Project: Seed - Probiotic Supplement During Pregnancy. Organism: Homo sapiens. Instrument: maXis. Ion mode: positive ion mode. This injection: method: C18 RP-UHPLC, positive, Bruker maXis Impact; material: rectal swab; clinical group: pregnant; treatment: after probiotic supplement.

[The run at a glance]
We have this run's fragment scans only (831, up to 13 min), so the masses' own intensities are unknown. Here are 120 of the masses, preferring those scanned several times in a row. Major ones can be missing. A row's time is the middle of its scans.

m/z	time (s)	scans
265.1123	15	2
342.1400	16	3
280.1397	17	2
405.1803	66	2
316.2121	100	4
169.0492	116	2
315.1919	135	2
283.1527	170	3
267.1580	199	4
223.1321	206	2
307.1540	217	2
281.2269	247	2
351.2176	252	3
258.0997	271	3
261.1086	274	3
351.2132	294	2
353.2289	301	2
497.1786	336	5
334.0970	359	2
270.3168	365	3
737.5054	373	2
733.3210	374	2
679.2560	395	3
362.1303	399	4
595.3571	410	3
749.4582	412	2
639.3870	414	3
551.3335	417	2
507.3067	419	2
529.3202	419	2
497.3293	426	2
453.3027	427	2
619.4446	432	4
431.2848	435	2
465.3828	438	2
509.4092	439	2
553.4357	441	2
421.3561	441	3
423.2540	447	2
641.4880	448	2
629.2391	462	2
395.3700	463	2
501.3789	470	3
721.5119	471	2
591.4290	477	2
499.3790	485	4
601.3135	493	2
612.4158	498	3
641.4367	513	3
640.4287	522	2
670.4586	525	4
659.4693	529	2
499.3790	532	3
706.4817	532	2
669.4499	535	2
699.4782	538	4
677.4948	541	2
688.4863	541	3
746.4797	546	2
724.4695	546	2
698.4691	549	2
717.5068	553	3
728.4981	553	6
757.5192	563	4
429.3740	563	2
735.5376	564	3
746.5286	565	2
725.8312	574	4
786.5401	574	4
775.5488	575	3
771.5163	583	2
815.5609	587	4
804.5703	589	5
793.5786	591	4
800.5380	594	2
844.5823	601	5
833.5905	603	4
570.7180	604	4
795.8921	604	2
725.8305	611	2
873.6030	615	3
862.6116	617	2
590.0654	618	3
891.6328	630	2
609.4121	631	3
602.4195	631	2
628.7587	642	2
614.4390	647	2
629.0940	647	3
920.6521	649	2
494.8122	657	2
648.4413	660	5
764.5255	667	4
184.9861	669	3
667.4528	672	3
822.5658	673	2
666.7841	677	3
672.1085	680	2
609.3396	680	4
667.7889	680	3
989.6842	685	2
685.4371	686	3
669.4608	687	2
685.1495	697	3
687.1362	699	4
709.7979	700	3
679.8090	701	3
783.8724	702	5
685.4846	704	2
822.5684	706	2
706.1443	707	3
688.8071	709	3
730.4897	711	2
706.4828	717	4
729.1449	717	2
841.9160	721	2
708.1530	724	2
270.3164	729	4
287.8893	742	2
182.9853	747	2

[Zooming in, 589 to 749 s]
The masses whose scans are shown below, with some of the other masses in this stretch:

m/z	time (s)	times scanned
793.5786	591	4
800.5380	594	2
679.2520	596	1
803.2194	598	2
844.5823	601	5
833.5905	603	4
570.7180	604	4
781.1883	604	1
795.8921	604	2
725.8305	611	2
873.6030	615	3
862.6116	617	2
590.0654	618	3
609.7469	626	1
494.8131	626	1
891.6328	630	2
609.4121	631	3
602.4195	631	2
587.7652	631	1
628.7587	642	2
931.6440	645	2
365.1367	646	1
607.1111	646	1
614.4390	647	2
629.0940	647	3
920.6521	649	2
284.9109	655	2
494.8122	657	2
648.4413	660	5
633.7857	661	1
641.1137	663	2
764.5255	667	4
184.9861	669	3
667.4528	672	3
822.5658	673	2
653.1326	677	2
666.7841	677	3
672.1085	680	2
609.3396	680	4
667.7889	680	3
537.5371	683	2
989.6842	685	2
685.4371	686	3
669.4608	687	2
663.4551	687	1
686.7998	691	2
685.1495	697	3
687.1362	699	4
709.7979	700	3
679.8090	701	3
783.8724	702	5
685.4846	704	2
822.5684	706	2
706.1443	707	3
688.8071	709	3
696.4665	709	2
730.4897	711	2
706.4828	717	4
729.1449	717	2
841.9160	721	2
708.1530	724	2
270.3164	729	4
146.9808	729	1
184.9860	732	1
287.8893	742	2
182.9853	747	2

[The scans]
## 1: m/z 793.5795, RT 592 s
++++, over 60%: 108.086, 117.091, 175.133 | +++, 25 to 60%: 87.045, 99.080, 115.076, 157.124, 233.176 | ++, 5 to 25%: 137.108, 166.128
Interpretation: By mass alone: 87.045 C4H7O2+.

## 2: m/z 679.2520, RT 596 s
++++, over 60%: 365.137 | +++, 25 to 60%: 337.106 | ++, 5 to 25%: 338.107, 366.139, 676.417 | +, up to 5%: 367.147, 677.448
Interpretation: Formula candidates: C40H39O10+, score 0.12.

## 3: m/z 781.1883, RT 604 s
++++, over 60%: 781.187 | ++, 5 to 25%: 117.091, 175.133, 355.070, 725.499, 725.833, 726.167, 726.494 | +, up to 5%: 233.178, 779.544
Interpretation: Likely siloxane background ion. This scan alone may not settle the call.

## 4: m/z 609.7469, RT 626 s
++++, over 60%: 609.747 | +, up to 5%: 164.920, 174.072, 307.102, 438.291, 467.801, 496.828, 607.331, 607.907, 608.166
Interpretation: Likely siloxane background ion. This scan alone may not settle the call.

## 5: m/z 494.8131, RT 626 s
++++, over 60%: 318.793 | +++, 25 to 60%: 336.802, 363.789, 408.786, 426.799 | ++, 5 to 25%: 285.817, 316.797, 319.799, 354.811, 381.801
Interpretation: Likely inorganic or metal-containing ion.

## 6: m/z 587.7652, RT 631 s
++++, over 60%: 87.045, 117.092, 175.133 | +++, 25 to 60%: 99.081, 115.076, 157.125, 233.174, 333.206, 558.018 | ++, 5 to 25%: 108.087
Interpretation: By mass alone: 157.125 C9H17O2+, 87.045 C4H7O2+.

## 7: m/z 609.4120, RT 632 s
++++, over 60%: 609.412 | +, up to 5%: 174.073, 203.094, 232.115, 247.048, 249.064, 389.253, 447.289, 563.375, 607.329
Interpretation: Likely siloxane background ion. This scan alone may not settle the call.

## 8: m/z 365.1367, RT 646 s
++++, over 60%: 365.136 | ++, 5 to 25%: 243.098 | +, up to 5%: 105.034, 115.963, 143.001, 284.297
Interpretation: Tentative composition C20H22NaO5+.
Fragment ions: 365.136 C20H22NaO5+ precursor | 243.098 C13H16NaO3+ | 105.034 C7H5O+

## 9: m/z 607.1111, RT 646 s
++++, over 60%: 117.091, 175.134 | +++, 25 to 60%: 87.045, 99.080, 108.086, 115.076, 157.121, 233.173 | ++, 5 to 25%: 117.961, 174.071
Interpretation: By mass alone: 87.045 C4H7O2+.

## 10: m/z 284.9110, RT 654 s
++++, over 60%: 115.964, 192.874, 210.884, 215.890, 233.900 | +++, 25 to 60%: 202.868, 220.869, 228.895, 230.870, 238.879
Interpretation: Likely inorganic or metal-containing ion.

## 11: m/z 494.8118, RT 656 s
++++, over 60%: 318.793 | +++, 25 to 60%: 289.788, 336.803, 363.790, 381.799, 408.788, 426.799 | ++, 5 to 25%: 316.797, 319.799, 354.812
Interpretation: Likely inorganic or metal-containing ion.

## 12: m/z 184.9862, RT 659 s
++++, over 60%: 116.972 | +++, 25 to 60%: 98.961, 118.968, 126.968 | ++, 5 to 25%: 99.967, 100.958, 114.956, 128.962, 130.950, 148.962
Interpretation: Likely inorganic or metal-containing ion.

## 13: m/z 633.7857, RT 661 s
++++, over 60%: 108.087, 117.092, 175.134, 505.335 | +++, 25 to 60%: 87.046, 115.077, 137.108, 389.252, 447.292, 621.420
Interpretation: By mass alone: 87.046 C4H7O2+.

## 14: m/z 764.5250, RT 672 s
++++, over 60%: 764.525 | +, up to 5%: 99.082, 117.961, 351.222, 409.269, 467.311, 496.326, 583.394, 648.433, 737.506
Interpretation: Tentative composition C43H75NO8P+. This scan alone may not settle the call.
Fragment ions: 764.525 C43H75NO8P+ precursor | 737.506 C42H74O8P+ | 467.311 C23H48O7P+ | 99.082 C6H11O+

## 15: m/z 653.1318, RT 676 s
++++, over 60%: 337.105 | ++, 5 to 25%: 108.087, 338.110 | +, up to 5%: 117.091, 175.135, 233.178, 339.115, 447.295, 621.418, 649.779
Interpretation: Formula candidates: C35H25O13+, score 0.33; C28H29O18+, score 0.25.

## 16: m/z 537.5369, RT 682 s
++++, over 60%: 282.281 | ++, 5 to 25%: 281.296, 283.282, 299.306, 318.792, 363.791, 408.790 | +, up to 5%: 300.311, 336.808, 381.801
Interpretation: Tentatively N-[2-(hexadecanoylamino)ethyl]hexadecanamide, CCCCCCCCCCCCCCCC(=O)NCCNC(=O)CCCCCCCCCCCCCCC or a related isomer (C34H68N2O2, [M+H]+). Likely class: Fatty Acyls.
Fragment ions: 299.306 C18H39N2O+ | 282.281 C18H36NO+ | 281.296 C18H37N2+

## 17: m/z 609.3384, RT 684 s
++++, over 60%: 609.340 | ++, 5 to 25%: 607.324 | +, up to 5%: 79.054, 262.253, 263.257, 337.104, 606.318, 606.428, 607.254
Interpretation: Tentative composition C34H50NaO8+. This scan alone may not settle the call.

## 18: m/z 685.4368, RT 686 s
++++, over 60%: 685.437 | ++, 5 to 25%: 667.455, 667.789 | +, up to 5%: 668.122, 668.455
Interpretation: Tentative composition C42H63NaO4P+. Another ion of the same compound would help confirm this.

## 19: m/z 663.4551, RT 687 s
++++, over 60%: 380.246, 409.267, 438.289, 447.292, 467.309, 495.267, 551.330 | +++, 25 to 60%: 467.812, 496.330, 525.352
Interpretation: The ion is C42H64O4P+. This scan alone may not settle the call.
Structure candidates for C42H63O4P [M+H]+, most likely first: Tris(2,4-di-tert-butylphenyl)phosphate, CC(C)(C)c1ccc(OP(=O)(Oc2ccc(C(C)(C)C)cc2C(C)(C)C)Oc2ccc(C(C)(C)C)cc2C(C)(C)C)c(C(C)(C)C)c1 18% | tris(2,6-ditert-butylphenyl) phosphate, CC(C)(C)c1cccc(C(C)(C)C)c1OP(=O)(Oc1c(C(C)(C)C)cccc1C(C)(C)C)Oc1c(C(C)(C)C)cccc1C(C)(C)C 7% | tris(2,5-ditert-butylphenyl) phosphate, CC(C)(C)c1ccc(C(C)(C)C)c(OP(=O)(Oc2cc(C(C)(C)C)ccc2C(C)(C)C)Oc2cc(C(C)(C)C)ccc2C(C)(C)C)c1 3% | other 72%
Fragment ions: 551.330 C34H48O4P+ | 525.352 C33H50O3P+ | 495.267 C30H40O4P+

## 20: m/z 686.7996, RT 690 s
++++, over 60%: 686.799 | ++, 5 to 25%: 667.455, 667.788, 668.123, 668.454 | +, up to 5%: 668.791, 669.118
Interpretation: Likely inorganic or metal-containing ion. This scan alone may not settle the call.

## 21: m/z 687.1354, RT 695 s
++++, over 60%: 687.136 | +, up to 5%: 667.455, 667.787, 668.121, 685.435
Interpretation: Likely inorganic or metal-containing ion. This scan alone may not settle the call.

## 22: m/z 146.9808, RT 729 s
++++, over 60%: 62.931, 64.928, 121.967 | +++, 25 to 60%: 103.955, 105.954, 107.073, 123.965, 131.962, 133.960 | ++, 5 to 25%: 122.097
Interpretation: Likely inorganic or metal-containing ion.

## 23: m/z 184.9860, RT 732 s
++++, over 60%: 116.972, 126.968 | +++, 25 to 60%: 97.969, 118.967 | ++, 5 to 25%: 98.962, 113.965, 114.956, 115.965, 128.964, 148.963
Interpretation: Likely inorganic or metal-containing ion.

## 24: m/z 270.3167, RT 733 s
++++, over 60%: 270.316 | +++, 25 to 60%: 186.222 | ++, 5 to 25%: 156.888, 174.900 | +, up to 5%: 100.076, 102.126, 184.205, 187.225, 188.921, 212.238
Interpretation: Tentative composition C18H40N+. Likely class: Organonitrogen compounds.
Fragment ions: 270.316 C18H40N+ precursor | 212.238 C14H30N+ | 186.222 C12H28N+ | 184.205 C12H26N+

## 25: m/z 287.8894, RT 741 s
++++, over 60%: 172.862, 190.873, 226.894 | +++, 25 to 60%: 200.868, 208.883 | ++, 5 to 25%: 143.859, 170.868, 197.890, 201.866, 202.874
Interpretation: Likely inorganic or metal-containing ion.

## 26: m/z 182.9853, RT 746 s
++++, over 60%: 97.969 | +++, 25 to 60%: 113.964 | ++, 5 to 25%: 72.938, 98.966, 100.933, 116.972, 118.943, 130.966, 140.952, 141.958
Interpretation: Likely inorganic or metal-containing ion.

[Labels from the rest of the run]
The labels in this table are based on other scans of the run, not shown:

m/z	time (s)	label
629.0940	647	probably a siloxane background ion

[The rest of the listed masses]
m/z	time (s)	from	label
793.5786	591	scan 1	unknown
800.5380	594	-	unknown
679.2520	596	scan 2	unknown
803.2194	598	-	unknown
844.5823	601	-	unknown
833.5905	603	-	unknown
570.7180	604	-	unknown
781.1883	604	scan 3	probably a siloxane background ion
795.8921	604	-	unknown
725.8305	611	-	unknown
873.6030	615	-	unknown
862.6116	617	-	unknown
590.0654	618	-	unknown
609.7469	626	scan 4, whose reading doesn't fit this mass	unknown
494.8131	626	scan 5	probably an inorganic or metal-containing ion
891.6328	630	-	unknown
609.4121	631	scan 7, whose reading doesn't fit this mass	unknown
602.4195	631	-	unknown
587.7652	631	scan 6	unknown
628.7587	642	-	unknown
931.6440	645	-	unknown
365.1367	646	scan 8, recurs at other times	tentatively C20H22NaO5+ (perhaps background, or a peak's tail)
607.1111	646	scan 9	unknown
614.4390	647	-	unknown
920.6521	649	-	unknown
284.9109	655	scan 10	probably an inorganic or metal-containing ion
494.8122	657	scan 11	probably an inorganic or metal-containing ion
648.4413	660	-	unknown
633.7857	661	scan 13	unknown
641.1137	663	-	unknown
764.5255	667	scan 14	tentatively C43H75NO8P+
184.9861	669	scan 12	probably an inorganic or metal-containing ion
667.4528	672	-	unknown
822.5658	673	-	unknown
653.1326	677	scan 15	unknown
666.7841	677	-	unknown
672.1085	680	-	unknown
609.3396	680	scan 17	tentatively C34H50NaO8+
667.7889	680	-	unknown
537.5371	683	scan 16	tentatively N-[2-(hexadecanoylamino)ethyl]hexadecanamide or an isomer, C34H68N2O2 [M+H]+, usually a lab contaminant
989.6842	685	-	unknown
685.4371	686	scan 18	tentatively C42H63NaO4P+
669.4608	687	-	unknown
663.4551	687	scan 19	probably C42H64O4P+
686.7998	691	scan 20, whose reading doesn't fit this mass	unknown
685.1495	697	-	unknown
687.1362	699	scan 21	probably an inorganic or metal-containing ion
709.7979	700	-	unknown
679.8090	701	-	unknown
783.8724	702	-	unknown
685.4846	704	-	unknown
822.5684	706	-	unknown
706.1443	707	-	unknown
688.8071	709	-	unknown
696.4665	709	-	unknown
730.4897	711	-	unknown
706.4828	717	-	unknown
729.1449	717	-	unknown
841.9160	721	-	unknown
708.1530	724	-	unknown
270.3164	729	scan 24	tentatively C18H40N+
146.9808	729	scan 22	probably an inorganic or metal-containing ion
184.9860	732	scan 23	probably an inorganic or metal-containing ion
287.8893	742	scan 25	probably an inorganic or metal-containing ion
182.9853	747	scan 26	probably an inorganic or metal-containing ion